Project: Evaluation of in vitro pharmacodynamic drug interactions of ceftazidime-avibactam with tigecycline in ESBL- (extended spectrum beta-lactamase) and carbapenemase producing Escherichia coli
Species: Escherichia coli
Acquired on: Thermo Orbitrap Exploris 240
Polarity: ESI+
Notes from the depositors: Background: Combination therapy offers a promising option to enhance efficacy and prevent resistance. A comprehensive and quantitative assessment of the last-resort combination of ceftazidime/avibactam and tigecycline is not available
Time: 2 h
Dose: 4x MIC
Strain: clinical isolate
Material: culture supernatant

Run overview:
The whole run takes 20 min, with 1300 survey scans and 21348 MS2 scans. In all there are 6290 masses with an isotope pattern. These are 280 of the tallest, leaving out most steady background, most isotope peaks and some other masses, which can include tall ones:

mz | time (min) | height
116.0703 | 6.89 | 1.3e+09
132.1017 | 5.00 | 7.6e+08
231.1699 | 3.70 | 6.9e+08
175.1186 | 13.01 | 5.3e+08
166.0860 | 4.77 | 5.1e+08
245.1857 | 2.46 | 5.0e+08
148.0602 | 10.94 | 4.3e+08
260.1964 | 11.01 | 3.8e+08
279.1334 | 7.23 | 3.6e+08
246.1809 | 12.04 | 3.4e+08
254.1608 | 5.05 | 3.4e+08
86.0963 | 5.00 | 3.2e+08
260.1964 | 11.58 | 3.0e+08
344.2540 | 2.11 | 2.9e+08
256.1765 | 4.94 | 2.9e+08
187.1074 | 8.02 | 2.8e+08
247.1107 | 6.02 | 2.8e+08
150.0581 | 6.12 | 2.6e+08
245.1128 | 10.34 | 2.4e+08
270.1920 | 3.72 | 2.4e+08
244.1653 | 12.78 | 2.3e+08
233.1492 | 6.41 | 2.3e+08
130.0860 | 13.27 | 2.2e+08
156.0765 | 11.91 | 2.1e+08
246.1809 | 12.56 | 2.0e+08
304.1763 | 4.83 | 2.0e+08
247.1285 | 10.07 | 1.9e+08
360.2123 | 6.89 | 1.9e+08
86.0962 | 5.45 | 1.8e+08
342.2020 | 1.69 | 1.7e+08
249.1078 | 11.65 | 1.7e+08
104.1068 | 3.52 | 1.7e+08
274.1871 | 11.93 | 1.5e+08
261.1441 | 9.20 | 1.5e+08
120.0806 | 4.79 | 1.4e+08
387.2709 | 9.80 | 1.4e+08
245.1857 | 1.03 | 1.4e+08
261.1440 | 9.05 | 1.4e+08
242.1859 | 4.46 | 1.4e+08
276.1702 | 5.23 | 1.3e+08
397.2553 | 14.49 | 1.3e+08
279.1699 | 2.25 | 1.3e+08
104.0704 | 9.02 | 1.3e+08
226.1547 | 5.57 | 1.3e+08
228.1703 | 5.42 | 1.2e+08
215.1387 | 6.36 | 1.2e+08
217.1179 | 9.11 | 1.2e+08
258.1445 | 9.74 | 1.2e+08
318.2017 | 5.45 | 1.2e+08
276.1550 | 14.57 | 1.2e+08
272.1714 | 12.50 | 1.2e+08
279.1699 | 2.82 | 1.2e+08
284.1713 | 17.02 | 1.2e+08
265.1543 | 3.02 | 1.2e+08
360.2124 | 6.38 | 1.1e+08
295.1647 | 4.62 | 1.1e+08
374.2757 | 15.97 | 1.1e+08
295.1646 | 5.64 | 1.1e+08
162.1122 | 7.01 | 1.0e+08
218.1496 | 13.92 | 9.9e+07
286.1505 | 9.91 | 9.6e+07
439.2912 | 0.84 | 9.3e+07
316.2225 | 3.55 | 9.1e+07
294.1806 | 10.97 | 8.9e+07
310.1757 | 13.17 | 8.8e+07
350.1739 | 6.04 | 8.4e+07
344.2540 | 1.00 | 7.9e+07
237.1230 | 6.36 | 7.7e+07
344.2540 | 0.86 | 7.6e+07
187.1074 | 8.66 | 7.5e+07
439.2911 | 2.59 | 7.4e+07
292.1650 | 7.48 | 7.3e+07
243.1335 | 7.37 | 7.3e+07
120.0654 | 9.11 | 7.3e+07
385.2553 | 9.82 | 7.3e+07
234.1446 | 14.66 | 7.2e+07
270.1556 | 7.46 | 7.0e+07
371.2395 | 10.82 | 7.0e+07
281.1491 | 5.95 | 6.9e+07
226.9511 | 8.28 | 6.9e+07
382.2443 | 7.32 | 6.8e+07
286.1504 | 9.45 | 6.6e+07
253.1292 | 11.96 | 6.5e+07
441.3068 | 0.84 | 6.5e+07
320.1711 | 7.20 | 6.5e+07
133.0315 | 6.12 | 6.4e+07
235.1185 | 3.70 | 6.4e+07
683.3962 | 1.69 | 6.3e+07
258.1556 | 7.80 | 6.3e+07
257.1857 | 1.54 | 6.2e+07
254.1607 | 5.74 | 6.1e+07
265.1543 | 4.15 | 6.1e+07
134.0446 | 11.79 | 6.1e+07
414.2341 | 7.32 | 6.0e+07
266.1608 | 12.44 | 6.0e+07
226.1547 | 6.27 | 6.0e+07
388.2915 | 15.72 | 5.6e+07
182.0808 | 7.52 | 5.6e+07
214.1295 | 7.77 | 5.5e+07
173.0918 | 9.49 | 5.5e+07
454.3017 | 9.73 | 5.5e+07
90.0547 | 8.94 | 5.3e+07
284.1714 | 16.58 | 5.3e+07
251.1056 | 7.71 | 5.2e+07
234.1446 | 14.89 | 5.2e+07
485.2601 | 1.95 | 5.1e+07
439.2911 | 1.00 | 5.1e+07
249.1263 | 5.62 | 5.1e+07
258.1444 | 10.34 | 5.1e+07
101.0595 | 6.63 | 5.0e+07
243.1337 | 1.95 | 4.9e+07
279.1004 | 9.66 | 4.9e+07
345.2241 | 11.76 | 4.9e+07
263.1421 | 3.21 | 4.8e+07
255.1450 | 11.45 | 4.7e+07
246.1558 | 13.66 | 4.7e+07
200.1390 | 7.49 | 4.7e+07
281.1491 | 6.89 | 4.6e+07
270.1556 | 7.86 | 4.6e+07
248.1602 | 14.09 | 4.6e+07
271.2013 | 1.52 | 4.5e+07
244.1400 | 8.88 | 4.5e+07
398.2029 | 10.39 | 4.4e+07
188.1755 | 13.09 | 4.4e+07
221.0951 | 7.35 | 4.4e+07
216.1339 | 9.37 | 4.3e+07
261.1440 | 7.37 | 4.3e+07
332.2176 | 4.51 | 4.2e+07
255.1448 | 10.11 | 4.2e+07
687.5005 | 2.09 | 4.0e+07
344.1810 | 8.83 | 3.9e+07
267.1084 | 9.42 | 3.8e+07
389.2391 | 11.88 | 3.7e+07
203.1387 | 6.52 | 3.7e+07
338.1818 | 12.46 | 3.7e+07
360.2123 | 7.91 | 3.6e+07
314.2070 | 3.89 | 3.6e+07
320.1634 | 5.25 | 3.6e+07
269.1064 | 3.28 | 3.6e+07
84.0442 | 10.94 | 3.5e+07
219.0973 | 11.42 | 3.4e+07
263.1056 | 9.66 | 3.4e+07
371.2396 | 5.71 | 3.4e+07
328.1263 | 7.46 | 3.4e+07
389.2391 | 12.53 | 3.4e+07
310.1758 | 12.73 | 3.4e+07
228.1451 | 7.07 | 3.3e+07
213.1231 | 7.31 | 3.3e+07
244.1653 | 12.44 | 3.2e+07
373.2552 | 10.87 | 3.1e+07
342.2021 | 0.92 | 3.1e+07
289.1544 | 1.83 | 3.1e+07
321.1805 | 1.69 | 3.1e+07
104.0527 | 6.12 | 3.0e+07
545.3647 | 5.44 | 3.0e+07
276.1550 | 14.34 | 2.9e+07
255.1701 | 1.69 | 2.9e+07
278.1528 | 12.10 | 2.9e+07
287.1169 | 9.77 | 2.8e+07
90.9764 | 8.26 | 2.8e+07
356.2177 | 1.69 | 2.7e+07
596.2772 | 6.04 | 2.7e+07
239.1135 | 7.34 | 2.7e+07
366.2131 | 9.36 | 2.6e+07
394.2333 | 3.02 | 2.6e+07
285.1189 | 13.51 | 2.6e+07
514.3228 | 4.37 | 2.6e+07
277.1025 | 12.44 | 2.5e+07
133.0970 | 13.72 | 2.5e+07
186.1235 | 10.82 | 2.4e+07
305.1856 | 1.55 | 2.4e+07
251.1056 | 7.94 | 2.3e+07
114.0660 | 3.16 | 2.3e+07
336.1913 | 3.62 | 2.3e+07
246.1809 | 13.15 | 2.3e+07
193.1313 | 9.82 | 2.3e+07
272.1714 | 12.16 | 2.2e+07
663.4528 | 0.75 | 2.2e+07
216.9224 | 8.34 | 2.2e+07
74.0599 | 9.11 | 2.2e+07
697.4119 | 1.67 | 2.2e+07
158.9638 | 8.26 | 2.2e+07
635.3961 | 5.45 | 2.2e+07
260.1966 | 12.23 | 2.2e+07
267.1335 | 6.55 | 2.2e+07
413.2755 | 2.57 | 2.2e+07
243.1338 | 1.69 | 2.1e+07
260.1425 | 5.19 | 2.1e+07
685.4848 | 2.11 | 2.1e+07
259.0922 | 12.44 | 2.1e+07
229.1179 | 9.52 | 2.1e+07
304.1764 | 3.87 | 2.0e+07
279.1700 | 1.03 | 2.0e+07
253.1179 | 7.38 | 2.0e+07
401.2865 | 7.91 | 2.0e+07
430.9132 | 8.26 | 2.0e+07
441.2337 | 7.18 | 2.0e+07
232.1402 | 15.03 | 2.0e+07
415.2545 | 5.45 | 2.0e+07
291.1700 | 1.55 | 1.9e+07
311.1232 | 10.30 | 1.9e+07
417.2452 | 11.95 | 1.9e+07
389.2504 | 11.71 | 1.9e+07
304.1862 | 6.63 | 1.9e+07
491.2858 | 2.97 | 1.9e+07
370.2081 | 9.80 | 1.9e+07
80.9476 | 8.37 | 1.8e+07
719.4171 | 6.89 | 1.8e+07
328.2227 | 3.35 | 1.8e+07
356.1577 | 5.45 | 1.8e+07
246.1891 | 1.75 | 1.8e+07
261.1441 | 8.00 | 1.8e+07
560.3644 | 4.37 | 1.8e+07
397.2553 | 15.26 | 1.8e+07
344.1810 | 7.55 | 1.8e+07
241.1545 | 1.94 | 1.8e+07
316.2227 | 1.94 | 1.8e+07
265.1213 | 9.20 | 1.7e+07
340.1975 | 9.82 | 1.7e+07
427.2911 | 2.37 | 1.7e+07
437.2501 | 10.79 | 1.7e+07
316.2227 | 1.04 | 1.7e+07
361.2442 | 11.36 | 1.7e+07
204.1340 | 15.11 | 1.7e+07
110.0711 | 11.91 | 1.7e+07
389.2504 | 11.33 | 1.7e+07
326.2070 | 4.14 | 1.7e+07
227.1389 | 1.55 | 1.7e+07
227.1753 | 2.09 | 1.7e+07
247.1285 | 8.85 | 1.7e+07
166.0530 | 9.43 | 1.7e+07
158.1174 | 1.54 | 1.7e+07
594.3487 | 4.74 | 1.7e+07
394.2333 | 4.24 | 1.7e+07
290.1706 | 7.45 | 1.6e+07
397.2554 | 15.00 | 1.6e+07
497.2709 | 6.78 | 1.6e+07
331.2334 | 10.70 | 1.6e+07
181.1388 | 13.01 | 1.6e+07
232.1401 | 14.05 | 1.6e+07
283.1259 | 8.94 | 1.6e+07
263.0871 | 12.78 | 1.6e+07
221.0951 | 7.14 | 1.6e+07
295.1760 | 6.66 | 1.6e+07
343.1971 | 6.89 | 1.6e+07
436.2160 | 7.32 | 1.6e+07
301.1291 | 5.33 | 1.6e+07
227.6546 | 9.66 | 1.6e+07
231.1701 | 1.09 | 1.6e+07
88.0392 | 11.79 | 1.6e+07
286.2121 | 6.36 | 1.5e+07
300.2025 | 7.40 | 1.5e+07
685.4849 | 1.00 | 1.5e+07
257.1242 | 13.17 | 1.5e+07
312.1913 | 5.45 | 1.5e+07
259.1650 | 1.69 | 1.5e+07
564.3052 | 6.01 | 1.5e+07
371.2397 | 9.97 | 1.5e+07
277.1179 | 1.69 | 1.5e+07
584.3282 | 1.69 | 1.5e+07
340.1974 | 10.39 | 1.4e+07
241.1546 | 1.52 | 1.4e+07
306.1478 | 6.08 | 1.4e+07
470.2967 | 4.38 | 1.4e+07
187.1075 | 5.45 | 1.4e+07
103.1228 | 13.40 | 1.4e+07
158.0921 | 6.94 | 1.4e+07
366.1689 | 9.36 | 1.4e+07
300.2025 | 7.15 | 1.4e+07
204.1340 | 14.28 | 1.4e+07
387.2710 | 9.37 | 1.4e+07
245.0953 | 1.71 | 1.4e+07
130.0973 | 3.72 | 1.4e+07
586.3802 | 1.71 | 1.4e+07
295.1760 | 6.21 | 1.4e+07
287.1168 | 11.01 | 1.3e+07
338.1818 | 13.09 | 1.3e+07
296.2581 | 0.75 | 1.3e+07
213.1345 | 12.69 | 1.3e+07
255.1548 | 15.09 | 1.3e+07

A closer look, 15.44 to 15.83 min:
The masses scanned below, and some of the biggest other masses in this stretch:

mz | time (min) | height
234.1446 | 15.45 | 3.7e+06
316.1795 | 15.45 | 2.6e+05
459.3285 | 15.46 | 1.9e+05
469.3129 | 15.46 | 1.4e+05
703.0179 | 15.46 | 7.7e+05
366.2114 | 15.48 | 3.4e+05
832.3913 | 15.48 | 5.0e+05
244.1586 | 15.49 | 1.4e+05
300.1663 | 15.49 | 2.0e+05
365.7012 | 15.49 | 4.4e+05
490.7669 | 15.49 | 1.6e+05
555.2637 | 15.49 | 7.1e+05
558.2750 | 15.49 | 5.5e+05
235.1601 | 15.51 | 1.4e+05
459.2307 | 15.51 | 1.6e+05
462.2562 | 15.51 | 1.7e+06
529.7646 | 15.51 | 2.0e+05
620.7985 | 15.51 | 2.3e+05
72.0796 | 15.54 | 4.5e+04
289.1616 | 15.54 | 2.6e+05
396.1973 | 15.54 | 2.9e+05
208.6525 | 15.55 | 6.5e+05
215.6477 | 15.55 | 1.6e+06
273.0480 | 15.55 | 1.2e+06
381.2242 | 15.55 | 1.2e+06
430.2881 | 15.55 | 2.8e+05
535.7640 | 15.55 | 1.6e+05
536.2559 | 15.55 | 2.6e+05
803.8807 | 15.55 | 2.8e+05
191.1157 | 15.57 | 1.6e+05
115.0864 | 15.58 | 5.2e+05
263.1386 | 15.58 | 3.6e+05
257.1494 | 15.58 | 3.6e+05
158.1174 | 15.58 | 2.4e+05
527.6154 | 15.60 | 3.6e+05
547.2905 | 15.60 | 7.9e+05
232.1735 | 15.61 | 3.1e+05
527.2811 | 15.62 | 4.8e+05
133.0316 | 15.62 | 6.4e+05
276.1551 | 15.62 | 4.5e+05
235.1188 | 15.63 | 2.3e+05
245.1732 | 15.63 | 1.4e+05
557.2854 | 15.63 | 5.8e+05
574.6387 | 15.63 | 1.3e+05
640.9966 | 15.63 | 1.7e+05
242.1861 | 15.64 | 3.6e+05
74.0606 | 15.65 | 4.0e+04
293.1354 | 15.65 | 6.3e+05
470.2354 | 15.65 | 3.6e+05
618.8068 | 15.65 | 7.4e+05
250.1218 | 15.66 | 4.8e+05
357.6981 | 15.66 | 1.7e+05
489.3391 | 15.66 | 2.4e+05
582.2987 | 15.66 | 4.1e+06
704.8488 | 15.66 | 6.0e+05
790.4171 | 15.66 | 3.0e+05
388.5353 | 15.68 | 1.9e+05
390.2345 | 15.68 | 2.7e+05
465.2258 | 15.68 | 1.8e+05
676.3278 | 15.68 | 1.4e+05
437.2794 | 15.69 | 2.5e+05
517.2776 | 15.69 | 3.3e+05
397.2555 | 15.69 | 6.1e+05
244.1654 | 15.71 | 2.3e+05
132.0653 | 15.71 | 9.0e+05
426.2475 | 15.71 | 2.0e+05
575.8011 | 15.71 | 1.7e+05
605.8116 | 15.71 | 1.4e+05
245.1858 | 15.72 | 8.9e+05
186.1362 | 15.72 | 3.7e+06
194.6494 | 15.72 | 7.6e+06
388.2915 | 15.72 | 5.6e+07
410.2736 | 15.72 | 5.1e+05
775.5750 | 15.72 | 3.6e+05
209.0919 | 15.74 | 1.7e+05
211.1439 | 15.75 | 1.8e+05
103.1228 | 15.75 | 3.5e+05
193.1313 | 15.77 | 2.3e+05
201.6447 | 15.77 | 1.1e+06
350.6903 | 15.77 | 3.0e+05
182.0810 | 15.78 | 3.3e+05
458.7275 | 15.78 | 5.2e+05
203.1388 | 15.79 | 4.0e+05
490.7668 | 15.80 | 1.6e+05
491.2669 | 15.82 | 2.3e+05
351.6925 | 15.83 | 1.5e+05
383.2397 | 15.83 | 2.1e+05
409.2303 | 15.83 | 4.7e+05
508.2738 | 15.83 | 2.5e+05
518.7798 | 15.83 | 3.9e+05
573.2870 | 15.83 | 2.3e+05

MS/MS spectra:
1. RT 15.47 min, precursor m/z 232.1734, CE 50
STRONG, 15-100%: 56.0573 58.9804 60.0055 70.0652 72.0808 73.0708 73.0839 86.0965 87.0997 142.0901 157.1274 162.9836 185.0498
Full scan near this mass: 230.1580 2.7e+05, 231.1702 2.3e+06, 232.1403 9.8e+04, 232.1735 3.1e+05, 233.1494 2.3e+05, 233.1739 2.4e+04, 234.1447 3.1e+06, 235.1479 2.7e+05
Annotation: The ion is C11H23N2O3+. The selected precursor is its M+1 isotope peak.

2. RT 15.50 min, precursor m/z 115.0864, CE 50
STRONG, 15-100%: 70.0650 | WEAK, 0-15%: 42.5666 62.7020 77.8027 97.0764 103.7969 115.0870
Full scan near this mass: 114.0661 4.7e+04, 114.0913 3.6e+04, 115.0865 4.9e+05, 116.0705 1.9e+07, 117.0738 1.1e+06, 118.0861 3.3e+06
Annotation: The ion is C5H11N2O+. Likely class: Carboxylic acids and derivatives.
Candidates, with the chance of each:
  3-aminopiperidin-2-one, NC1CCCNC1=O as [M+H]+ (0.27)
  Ornithine, NCCCC(N)C(=O)O as [M+H-H2O]+ (0.27)
  prolinamide, NC(=O)C1CCCN1 as [M+H]+ (0.07)
  other (0.39)
Peak formulas, by exact mass:
  m/z 115.0870 C5H11N2O+ precursor
  m/z 97.0764 C5H9N2+
  m/z 70.0650 C4H8N+

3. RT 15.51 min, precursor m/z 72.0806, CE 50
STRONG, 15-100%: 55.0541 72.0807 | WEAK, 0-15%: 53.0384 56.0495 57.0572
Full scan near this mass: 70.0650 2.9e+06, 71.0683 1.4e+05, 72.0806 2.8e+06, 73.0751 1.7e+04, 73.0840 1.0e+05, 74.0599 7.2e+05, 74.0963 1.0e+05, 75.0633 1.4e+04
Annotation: The ion is C4H10N+.
Peak formulas, by exact mass:
  m/z 72.0807 C4H10N+ precursor
  m/z 55.0541 C4H7+

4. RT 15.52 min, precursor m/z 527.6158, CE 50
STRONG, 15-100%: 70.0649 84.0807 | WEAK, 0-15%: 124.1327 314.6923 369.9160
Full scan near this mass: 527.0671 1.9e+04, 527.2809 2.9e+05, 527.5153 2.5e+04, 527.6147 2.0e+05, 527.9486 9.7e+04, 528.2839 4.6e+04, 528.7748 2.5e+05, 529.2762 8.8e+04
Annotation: Fragments with one fitting formula: 84.0807 C5H10N+, 70.0649 C4H8N+. Often a marker: 84.0807 (lysine or pipecolate immonium), 70.0649 (proline immonium); isomers are possible. The spectrum may be mixed.

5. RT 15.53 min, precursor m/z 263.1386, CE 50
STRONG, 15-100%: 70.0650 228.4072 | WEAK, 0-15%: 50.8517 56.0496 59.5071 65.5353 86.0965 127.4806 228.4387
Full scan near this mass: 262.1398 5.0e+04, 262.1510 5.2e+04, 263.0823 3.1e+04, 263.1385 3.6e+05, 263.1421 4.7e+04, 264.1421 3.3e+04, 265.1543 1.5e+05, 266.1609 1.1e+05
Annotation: Best ion formula, uncertain: C14H19N2O3+.
Peak formulas, by exact mass:
  m/z 70.0650 C4H8N+

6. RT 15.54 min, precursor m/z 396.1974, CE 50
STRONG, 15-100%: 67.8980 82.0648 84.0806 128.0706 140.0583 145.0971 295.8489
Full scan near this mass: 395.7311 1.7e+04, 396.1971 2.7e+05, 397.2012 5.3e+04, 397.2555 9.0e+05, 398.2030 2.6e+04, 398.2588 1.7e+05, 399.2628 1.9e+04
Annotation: Likely formula C15H29N3O9 ([M+H]+, ion C15H30N3O9+). A better scan would help confirm this.
Peak formulas, by exact mass:
  m/z 145.0971 C6H13N2O2+
  m/z 140.0583 C6H8N2O2+•
  m/z 128.0706 C6H10NO2+
  m/z 84.0806 C5H10N+
  m/z 82.0648 C5H8N+

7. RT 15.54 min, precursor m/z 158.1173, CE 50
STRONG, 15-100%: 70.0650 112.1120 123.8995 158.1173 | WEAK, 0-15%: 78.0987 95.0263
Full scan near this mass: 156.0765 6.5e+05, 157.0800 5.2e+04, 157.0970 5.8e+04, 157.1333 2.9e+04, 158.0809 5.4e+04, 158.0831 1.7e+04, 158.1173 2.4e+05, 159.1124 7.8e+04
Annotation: Likely formula C8H15NO2 ([M+H]+, ion C8H16NO2+). Likely class: Carboxylic acids and derivatives.
Peak formulas, by exact mass:
  m/z 158.1173 C8H16NO2+ precursor
  m/z 112.1120 C7H14N+
  m/z 70.0650 C4H8N+

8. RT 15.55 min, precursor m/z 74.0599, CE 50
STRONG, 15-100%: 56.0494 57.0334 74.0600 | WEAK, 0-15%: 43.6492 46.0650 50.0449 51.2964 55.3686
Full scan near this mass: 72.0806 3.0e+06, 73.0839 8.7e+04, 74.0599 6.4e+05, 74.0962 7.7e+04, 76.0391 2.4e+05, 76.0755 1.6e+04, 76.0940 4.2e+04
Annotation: The ion is C3H8NO+. May be an in-source fragment.
Peak formulas, by exact mass:
  m/z 74.0600 C3H8NO+ precursor
  m/z 57.0334 C3H5O+
  m/z 56.0494 C3H6N+
  m/z 46.0650 C2H8N+

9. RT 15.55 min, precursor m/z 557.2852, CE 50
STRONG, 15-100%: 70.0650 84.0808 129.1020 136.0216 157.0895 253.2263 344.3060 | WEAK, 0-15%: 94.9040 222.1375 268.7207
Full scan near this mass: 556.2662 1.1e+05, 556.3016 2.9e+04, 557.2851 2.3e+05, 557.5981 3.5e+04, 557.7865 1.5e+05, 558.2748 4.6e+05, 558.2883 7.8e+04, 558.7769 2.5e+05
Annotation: Fragments with one fitting formula: 129.1020 C6H13N2O+, 84.0808 C5H10N+, 70.0650 C4H8N+. Often a marker: 84.0808 (lysine or pipecolate immonium), 70.0650 (proline immonium); isomers are possible.

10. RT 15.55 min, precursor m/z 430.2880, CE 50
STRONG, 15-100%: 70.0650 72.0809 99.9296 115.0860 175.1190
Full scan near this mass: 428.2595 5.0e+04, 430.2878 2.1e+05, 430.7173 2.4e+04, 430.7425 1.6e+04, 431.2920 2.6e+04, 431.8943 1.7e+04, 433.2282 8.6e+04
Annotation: Candidate ion formulas, none certain: C25H40N3OS+, score 0.30. Fragments with one fitting formula: 115.0860 C5H11N2O+, 72.0809 C4H10N+, 70.0650 C4H8N+. Often a marker: 70.0650 (proline immonium); isomers are possible.

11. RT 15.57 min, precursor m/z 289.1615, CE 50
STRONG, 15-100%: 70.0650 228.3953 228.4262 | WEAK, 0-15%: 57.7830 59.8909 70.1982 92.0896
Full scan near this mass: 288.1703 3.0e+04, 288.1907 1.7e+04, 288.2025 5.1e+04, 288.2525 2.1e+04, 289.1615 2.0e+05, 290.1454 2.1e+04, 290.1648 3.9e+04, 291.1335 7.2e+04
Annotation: The ion is C10H21N6O4+. A better scan would help confirm this. Some main peaks are unassigned, so the spectrum may be mixed.

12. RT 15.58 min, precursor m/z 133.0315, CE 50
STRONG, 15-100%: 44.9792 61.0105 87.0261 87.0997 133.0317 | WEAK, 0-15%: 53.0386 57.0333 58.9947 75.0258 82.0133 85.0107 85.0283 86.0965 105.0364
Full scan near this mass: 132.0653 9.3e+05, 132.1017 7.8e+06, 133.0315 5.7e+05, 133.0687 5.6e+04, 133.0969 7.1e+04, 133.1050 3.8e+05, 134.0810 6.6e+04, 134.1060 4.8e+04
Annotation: Likely formula C5H8O2S ([M+H]+, ion C5H9O2S+).
Candidates for C5H8O2S [M+H]+, with the chance of each:
  3-methylsulfanyloxolan-2-one, CSC1CCOC1=O (0.19)
  other (0.81)
Peak formulas, by exact mass:
  m/z 133.0317 C5H9O2S+ precursor
  m/z 105.0364 C4H9OS+
  m/z 87.0261 C4H7S+
  m/z 85.0283 C4H5O2+
  m/z 85.0107 C4H5S+
  m/z 75.0258 C3H7S+
  m/z 61.0105 C2H5S+
  m/z 58.9947 C2H3S+
  m/z 57.0333 C3H5O+
  m/z 53.0386 C4H5+
  m/z 44.9792 CHS+

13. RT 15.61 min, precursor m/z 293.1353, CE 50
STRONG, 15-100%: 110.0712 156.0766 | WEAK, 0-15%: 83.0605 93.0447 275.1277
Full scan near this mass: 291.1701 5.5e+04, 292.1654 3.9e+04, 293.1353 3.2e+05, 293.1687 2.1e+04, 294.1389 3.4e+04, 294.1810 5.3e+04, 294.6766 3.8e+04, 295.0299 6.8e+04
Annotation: Likely His-his, NC(Cc1c[nH]cn1)C(=O)NC(Cc1c[nH]cn1)C(=O)O or a close isomer (C12H16N6O3, [M+H]+). Likely class: Carboxylic acids and derivatives.
Peak formulas, by exact mass:
  m/z 156.0766 C6H10N3O2+
  m/z 110.0712 C5H8N3+
  m/z 93.0447 C5H5N2+
  m/z 83.0605 C4H7N2+

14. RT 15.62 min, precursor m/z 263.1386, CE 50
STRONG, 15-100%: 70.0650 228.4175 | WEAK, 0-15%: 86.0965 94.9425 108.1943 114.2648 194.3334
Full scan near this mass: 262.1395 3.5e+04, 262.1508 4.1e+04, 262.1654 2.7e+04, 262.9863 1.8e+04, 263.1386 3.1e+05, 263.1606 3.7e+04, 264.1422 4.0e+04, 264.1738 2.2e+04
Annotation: Best ion formula, uncertain: C14H19N2O3+.
Candidates for C14H18N2O3 [M+H]+, with the chance of each:
  Prolylyphenylalanine, O=C(O)C(Cc1ccccc1)NC(=O)C1CCCN1 (0.26)
  other (0.74)
Peak formulas, by exact mass:
  m/z 86.0965 C5H12N+
  m/z 70.0650 C4H8N+

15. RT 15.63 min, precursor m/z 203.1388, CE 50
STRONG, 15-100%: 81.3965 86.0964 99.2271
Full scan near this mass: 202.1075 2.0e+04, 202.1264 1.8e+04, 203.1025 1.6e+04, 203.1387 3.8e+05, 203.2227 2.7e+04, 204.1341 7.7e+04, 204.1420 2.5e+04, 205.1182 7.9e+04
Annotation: The ion is C9H19N2O3+. A better scan would help confirm this.
Candidates for C9H18N2O3 [M+H]+, with the chance of each:
  Ala-Leu, CC(C)CC(NC(=O)C(C)N)C(=O)O (0.39)
  Leu-ala, CC(C)CC(N)C(=O)NC(C)C(=O)O (0.05)
  H-Beta-Ala-Leu-OH, CC(C)CC(NC(=O)CCN)C(=O)O (0.03)
  other (0.53)
Peak formulas, by exact mass:
  m/z 86.0964 C5H12N+

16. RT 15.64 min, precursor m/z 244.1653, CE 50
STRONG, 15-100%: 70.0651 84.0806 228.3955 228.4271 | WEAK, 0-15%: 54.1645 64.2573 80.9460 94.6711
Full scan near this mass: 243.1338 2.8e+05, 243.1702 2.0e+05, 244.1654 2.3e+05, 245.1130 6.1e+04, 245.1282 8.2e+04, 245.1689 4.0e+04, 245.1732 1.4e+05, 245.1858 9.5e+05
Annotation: Best ion formula, uncertain: C11H22N3O3+. Some main peaks are unassigned, so the spectrum may be mixed.

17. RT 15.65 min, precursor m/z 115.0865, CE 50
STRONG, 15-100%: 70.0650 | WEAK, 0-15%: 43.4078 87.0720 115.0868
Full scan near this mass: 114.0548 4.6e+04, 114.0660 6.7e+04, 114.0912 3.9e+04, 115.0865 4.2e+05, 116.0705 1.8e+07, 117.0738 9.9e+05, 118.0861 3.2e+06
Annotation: Likely formula C5H10N2O ([M+H]+, ion C5H11N2O+). Likely class: Carboxylic acids and derivatives. A better scan would help confirm this.
Candidates for C5H10N2O [M+H]+, with the chance of each:
  prolinamide, NC(=O)C1CCCN1 (0.29)
  other (0.71)
Peak formulas, by exact mass:
  m/z 115.0868 C5H11N2O+ precursor
  m/z 70.0650 C4H8N+

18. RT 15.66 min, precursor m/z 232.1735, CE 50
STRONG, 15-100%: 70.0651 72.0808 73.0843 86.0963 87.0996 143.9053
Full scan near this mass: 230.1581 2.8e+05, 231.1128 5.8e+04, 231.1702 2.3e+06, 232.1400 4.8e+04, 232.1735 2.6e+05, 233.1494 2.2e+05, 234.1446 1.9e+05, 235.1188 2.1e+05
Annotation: [M+H]+ of C11H22N2O3; a weak lead is ValylIsoleucine, CCC(C)C(NC(=O)C(N)C(C)C)C(=O)O or something close to it. Likely class: Carboxylic acids and derivatives. The selected precursor is its M+1 isotope peak.

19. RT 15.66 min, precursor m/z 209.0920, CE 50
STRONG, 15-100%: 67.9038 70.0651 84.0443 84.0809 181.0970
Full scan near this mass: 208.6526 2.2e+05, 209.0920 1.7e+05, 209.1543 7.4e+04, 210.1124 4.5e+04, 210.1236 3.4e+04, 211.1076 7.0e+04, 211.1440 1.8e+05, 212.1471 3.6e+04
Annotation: The ion is C10H13N2O3+. The spectrum may be mixed.
Candidates for C10H14N2O4 [M+H-H2O]+, with the chance of each:
  PyroGlu-Pro, O=C1CCC(C(=O)N2CCCC2C(=O)O)N1 (0.29)
  other (0.71)
Peak formulas, by exact mass:
  m/z 181.0970 C9H13N2O2+
  m/z 84.0809 C5H10N+
  m/z 84.0443 C4H6NO+
  m/z 70.0651 C4H8N+

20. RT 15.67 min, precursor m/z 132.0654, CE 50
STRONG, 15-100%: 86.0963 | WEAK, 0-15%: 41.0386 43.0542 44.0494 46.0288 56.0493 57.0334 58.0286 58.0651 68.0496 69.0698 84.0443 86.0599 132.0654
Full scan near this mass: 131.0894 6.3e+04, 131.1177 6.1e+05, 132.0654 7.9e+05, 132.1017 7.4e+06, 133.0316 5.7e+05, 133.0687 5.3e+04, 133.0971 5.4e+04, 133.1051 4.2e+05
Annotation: The ion is C5H10NO3+. Some main peaks are unassigned, so the spectrum may be mixed. The spectrum may be mixed.

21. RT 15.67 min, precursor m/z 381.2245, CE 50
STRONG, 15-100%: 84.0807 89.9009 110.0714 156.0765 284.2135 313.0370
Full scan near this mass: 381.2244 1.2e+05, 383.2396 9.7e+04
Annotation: Likely formula C17H28N6O4 ([M+H]+, ion C17H29N6O4+).
Peak formulas, by exact mass:
  m/z 156.0765 C6H10N3O2+
  m/z 110.0714 C5H8N3+
  m/z 84.0807 C5H10N+

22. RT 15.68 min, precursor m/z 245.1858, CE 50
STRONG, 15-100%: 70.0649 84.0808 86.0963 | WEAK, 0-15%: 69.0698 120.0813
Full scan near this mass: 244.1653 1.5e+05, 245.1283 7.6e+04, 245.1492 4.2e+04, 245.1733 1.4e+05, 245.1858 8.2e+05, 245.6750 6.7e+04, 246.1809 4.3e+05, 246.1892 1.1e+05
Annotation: [M+H]+ of C12H24N2O3; a weak lead is H-Leu-Ile-OH, CCC(C)C(NC(=O)C(N)CC(C)C)C(=O)O or something close to it. Likely class: Carboxylic acids and derivatives.
Peak formulas, by exact mass:
  m/z 120.0813 C8H10N+
  m/z 86.0963 C5H12N+
  m/z 84.0808 C5H10N+
  m/z 70.0649 C4H8N+
  m/z 69.0698 C5H9+

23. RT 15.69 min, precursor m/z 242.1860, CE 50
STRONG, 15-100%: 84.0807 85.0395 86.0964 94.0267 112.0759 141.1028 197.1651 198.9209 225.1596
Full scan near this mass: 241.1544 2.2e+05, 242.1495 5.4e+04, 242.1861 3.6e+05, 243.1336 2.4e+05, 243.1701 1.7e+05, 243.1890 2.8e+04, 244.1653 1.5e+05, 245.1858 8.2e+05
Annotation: Likely formula C12H23N3O2 ([M+H]+, ion C12H24N3O2+).
Candidates for C12H23N3O2 [M+H]+, with the chance of each:
  3-(4-aminobutyl)-6-(2-methylpropyl)piperazine-2,5-dione, CC(C)CC1NC(=O)C(CCCCN)NC1=O (0.34)
  3-(4-aminobutyl)-6-[(2S)-butan-2-yl]piperazine-2,5-dione, CCC(C)C1NC(=O)C(CCCCN)NC1=O (in silico) (0.12)
  other (0.54)
Peak formulas, by exact mass:
  m/z 225.1596 C12H21N2O2+
  m/z 197.1651 C11H21N2O+
  m/z 141.1028 C7H13N2O+
  m/z 112.0759 C6H10NO+
  m/z 86.0964 C5H12N+
  m/z 85.0395 C3H5N2O+
  m/z 84.0807 C5H10N+

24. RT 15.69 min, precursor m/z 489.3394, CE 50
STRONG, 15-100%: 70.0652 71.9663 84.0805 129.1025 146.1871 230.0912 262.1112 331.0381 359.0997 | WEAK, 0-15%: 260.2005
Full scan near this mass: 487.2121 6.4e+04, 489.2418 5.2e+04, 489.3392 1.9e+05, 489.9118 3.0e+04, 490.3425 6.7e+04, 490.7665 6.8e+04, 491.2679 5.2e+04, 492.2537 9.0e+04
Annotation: Likely formula C22H44N6O6 ([M+H]+, ion C22H45N6O6+). Likely class: Polypeptides. A better scan would help confirm this.
Peak formulas, by exact mass:
  m/z 260.2005 C17H26NO+
  m/z 129.1025 C6H13N2O+
  m/z 84.0805 C5H10N+
  m/z 70.0652 C4H8N+

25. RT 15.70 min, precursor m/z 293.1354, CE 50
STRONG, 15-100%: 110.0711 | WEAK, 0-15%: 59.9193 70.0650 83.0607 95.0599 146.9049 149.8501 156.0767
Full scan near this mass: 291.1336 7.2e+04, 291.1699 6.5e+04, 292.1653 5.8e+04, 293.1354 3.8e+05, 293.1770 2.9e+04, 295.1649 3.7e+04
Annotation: Likely His-his, NC(Cc1c[nH]cn1)C(=O)NC(Cc1c[nH]cn1)C(=O)O or a close isomer (C12H16N6O3, [M+H]+). Likely class: Carboxylic acids and derivatives.
Peak formulas, by exact mass:
  m/z 156.0767 C6H10N3O2+
  m/z 110.0711 C5H8N3+
  m/z 95.0599 C5H7N2+
  m/z 83.0607 C4H7N2+
  m/z 70.0650 C4H8N+

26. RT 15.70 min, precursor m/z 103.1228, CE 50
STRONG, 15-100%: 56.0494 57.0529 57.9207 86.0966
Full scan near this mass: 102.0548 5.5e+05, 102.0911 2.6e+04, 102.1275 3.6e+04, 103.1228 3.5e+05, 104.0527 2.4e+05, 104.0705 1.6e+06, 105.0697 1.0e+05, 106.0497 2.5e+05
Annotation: Likely formula C5H14N2 ([M+H]+, ion C5H15N2+). Likely class: Organonitrogen compounds.
Candidates for C5H14N2 [M+H]+, with the chance of each:
  Cadaverine, NCCCCCN (0.18)
  Dimethylaminopropylamine, CN(C)CCCN (0.07)
  other (0.75)
Peak formulas, by exact mass:
  m/z 86.0966 C5H12N+
  m/z 56.0494 C3H6N+

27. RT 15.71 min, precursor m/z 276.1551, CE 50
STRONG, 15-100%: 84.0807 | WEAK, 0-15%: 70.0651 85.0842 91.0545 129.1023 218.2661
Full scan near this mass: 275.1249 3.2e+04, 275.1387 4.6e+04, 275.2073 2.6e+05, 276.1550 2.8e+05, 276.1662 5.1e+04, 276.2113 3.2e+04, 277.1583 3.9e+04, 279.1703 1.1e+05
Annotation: [M+H]+ of C11H21N3O5; a weak lead is lysylglutamic acid, NCCCCC(N)C(=O)NC(CCC(=O)O)C(=O)O or something close to it. Likely class: Carboxylic acids and derivatives.
Peak formulas, by exact mass:
  m/z 129.1023 C6H13N2O+
  m/z 91.0545 C7H7+
  m/z 84.0807 C5H10N+
  m/z 70.0651 C4H8N+

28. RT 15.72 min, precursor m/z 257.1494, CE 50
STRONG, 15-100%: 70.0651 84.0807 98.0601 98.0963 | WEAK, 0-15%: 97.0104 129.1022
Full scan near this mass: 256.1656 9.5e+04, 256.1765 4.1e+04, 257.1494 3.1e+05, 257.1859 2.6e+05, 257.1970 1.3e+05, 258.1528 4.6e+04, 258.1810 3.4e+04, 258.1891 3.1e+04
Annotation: Likely formula C12H20N2O4 ([M+H]+, ion C12H21N2O4+). Likely class: Carboxylic acids and derivatives. The spectrum may be mixed.
Candidates for C12H20N2O4 [M+H]+, with the chance of each:
  CCC(C)C(NC(=O)CN1CCCC1=O)C(=O)O (0.10)
  CC(C)CC(NC(=O)C1CCCN1C=O)C(=O)O (in silico) (0.06)
  CCC(C)C(NC(=O)C1CCCN1C=O)C(=O)O (in silico) (0.05)
  CC(C)CC(NC(=O)CN1CCCC1=O)C(=O)O (0.03)
  other (0.76)
Peak formulas, by exact mass:
  m/z 129.1022 C6H13N2O+
  m/z 98.0963 C6H12N+
  m/z 98.0601 C5H8NO+
  m/z 84.0807 C5H10N+
  m/z 70.0651 C4H8N+

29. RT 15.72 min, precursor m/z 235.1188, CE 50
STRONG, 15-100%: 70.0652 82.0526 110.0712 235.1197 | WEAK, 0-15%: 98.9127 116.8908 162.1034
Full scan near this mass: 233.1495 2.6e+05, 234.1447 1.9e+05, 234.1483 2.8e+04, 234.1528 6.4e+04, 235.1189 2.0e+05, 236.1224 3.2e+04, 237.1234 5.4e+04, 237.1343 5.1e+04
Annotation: [M+H]+ of C11H14N4O2, probably Cyclo(his-pro), O=C1C(Cc2cnc[nH]2)N=C(O)C2CCCN12. Likely class: Carboxylic acids and derivatives.
Candidates for C11H14N4O2 [M+H]+, with the chance of each:
  Cyclo(his-pro), O=C1C(Cc2cnc[nH]2)N=C(O)C2CCCN12 (0.84)
  other (0.16)
Peak formulas, by exact mass:
  m/z 235.1197 C11H15N4O2+ precursor
  m/z 110.0712 C5H8N3+ histidine immonium
  m/z 70.0652 C4H8N+ pyrrolinium (proline/pyrrolidine immonium)

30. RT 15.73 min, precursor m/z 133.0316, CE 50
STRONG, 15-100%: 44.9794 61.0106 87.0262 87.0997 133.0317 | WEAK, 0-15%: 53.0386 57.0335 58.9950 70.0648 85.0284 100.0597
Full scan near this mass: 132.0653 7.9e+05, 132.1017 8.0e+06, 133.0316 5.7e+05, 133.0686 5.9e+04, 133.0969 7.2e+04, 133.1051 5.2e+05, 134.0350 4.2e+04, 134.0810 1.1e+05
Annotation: Likely formula C5H8O2S ([M+H]+, ion C5H9O2S+). The spectrum may be mixed.
Candidates for C5H8O2S [M+H]+, with the chance of each:
  3-methylsulfanyloxolan-2-one, CSC1CCOC1=O (0.19)
  other (0.81)
Peak formulas, by exact mass:
  m/z 133.0317 C5H9O2S+ precursor
  m/z 87.0262 C4H7S+
  m/z 85.0284 C4H5O2+
  m/z 61.0106 C2H5S+
  m/z 58.9950 C2H3S+
  m/z 57.0335 C3H5O+
  m/z 53.0386 C4H5+
  m/z 44.9794 CHS+

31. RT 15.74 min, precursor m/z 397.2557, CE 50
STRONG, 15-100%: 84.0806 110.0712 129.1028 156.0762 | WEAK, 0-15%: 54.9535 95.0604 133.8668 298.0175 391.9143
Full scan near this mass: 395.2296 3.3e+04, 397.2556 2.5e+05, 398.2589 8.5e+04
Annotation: [M+H]+ of C18H32N6O4; a weak lead is CC(C)CC(NC(=O)C(N)CCCCN)C(=O)NC(Cc1cnc[nH]1)C(=O)O or something close to it. Likely class: Polypeptides.
Candidates for C18H32N6O4 [M+H]+, with the chance of each:
  CC(C)CC(NC(=O)C(N)CCCCN)C(=O)NC(Cc1cnc[nH]1)C(=O)O (0.07)
  CCC(C)C(NC(=O)C(N)CCCCN)C(=O)NC(Cc1cnc[nH]1)C(=O)O (0.07)
  other (0.86)
Peak formulas, by exact mass:
  m/z 156.0762 C6H10N3O2+
  m/z 129.1028 C6H13N2O+
  m/z 110.0712 C5H8N3+
  m/z 95.0604 C5H7N2+
  m/z 84.0806 C5H10N+

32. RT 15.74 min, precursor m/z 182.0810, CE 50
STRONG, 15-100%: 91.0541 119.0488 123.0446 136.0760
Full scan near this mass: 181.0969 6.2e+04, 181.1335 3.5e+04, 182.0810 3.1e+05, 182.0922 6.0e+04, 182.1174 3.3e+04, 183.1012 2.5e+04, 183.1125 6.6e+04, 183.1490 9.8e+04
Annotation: [M+H]+ of C9H11NO3; a weak lead is Tyrosine, NC(Cc1ccc(O)cc1)C(=O)O or something close to it.
Candidates for C9H11NO3 [M+H]+, with the chance of each:
  Tyrosine, NC(Cc1ccc(O)cc1)C(=O)O (0.44)
  3-Hydroxyphenylalanine, NC(Cc1cccc(O)c1)C(=O)O (0.04)
  o-Tyrosine, NC(Cc1ccccc1O)C(=O)O (0.04)
  other (0.48)
Peak formulas, by exact mass:
  m/z 136.0760 C8H10NO+
  m/z 123.0446 C7H7O2+
  m/z 119.0488 C8H7O+
  m/z 91.0541 C7H7+

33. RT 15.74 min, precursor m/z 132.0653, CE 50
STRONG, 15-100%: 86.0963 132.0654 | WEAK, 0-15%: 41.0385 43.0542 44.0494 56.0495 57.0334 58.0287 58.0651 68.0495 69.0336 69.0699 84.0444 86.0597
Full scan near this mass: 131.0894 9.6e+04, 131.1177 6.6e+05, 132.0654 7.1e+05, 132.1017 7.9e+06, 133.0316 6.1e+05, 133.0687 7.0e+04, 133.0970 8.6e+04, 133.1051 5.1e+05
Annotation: The ion is C5H10NO3+. Some main peaks are unassigned, so the spectrum may be mixed. The spectrum may be mixed.

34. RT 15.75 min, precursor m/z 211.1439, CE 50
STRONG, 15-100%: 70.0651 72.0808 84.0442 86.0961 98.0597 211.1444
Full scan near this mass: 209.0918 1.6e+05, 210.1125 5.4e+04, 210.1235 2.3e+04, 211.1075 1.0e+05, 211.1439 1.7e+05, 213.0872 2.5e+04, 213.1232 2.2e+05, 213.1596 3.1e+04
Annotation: Likely formula C11H18N2O2 ([M+H]+, ion C11H19N2O2+).
Candidates for C11H18N2O2 [M+H]+, with the chance of each:
  Cyclo(proline-leucine), CC(C)CC1NC(=O)C2CCCN2C1=O (0.14)
  other (0.86)
Peak formulas, by exact mass:
  m/z 211.1444 C11H19N2O2+ precursor
  m/z 98.0597 C5H8NO+
  m/z 86.0961 C5H12N+
  m/z 84.0442 C4H6NO+
  m/z 72.0808 C4H10N+
  m/z 70.0651 C4H8N+

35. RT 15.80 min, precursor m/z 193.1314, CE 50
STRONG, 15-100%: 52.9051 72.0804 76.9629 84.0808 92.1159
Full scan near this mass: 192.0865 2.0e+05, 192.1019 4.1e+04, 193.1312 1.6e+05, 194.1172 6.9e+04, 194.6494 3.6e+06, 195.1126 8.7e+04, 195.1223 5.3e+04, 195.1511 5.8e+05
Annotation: Fragments with one fitting formula: 84.0808 C5H10N+, 72.0804 C4H10N+. Often a marker: 84.0808 (lysine or pipecolate immonium); isomers are possible.

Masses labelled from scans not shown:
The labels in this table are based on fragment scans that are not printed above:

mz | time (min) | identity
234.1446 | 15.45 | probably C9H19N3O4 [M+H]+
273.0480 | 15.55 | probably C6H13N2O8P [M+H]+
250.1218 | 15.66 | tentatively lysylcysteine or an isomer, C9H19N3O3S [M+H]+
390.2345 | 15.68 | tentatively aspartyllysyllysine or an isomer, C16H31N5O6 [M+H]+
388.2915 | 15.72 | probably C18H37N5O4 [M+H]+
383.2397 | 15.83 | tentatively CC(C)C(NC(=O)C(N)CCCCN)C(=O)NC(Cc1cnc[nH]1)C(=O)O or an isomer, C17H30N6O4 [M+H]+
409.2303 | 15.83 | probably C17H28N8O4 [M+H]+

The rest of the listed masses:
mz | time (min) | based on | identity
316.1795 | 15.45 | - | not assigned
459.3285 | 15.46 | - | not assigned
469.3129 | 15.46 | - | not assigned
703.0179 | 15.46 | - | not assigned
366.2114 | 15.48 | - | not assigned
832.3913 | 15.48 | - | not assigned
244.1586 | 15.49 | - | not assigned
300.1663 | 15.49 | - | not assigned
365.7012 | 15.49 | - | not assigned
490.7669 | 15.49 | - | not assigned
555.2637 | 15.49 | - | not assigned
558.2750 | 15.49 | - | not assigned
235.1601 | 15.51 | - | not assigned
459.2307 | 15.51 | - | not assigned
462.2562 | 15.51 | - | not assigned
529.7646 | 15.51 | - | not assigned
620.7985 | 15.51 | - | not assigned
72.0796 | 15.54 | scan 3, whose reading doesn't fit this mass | not assigned
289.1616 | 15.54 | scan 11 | probably C10H21N6O4+ (the spectrum may be mixed)
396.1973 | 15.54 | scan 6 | probably C15H29N3O9 [M+H]+
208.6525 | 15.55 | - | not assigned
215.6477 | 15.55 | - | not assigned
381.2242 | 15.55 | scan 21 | probably C17H28N6O4 [M+H]+
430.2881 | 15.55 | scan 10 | not assigned
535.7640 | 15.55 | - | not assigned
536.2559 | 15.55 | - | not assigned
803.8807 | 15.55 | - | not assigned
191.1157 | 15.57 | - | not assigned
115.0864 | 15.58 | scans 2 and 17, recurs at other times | probably C5H10N2O [M+H]+ (perhaps background, or a peak's tail)
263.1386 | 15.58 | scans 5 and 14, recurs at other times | tentatively C14H19N2O3+ (perhaps background, or a peak's tail)
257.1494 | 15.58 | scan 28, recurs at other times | probably C12H20N2O4 [M+H]+ (the spectrum may be mixed) (perhaps background, or a peak's tail)
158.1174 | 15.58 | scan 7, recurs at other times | probably C8H15NO2 [M+H]+ (perhaps background, or a peak's tail)
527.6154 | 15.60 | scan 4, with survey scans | probably an isotope peak of 527.2811
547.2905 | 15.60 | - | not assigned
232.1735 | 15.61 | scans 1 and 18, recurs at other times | perhaps an isotope peak of C11H23N2O3+ (perhaps background, or a peak's tail)
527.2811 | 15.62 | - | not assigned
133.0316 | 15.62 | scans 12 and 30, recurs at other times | probably C5H8O2S [M+H]+ (perhaps background, or a peak's tail)
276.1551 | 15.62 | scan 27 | tentatively lysylglutamic acid or an isomer, C11H21N3O5 [M+H]+
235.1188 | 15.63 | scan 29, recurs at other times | likely Cyclo(his-pro), C11H14N4O2 [M+H]+ (perhaps background, or a peak's tail)
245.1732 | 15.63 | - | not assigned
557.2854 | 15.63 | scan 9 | not assigned
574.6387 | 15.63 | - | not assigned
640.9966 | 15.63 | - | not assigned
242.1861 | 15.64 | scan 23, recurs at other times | probably C12H23N3O2 [M+H]+ (perhaps background, or a peak's tail)
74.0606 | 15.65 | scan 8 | C3H8NO+
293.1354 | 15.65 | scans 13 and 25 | likely His-his or an isomer, C12H16N6O3 [M+H]+
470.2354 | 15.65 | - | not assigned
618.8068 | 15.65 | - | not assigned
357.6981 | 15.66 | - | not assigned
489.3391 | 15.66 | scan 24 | probably C22H44N6O6 [M+H]+
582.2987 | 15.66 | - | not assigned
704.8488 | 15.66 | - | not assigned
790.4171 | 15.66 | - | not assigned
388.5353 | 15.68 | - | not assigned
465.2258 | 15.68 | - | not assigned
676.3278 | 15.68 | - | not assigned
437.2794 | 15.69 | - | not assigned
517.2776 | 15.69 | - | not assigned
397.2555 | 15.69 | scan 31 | tentatively CC(C)CC(NC(=O)C(N)CCCCN)C(=O)NC(Cc1cnc[nH]1)C(=O)O or an isomer, C18H32N6O4 [M+H]+
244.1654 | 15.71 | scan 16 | tentatively C11H22N3O3+ (the spectrum may be mixed)
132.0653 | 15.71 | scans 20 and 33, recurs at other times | probably C5H10NO3+ (the spectrum may be mixed) (perhaps background, or a peak's tail)
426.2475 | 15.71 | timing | probably [M+K]+ of the molecule that gives 388.2915 (C18H37N5O4)
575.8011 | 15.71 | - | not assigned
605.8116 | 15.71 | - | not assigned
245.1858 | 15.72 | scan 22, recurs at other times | tentatively H-Leu-Ile-OH or an isomer, C12H24N2O3 [M+H]+ (perhaps background, or a peak's tail)
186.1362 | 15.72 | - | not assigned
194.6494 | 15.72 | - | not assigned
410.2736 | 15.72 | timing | probably [M+Na]+ of the molecule that gives 388.2915 (C18H37N5O4)
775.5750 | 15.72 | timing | probably [2M+H]+ of the molecule that gives 388.2915 (C18H37N5O4)
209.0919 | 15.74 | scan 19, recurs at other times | C10H13N2O3+ (the spectrum may be mixed) (perhaps background, or a peak's tail)
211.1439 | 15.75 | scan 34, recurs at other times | probably C11H18N2O2 [M+H]+ (perhaps background, or a peak's tail)
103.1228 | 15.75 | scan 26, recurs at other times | probably C5H14N2 [M+H]+ (perhaps background, or a peak's tail)
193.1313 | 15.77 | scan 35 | not assigned
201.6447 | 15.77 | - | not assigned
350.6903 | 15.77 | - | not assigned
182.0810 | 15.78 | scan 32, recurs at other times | tentatively Tyrosine or an isomer, C9H11NO3 [M+H]+ (perhaps background, or a peak's tail)
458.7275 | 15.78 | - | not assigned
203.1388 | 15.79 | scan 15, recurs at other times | probably C9H19N2O3+ (perhaps background, or a peak's tail)
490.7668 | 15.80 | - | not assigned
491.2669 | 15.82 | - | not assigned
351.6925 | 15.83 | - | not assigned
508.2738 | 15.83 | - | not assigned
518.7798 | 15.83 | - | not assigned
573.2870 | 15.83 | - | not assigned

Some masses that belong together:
- At 15.72 min, 4 masses probably come from one molecule, C18H37N5O4: 388.2915 [M+H]+, 410.2736 [M+Na]+, 426.2475 [M+K]+ and 775.5750 [2M+H]+.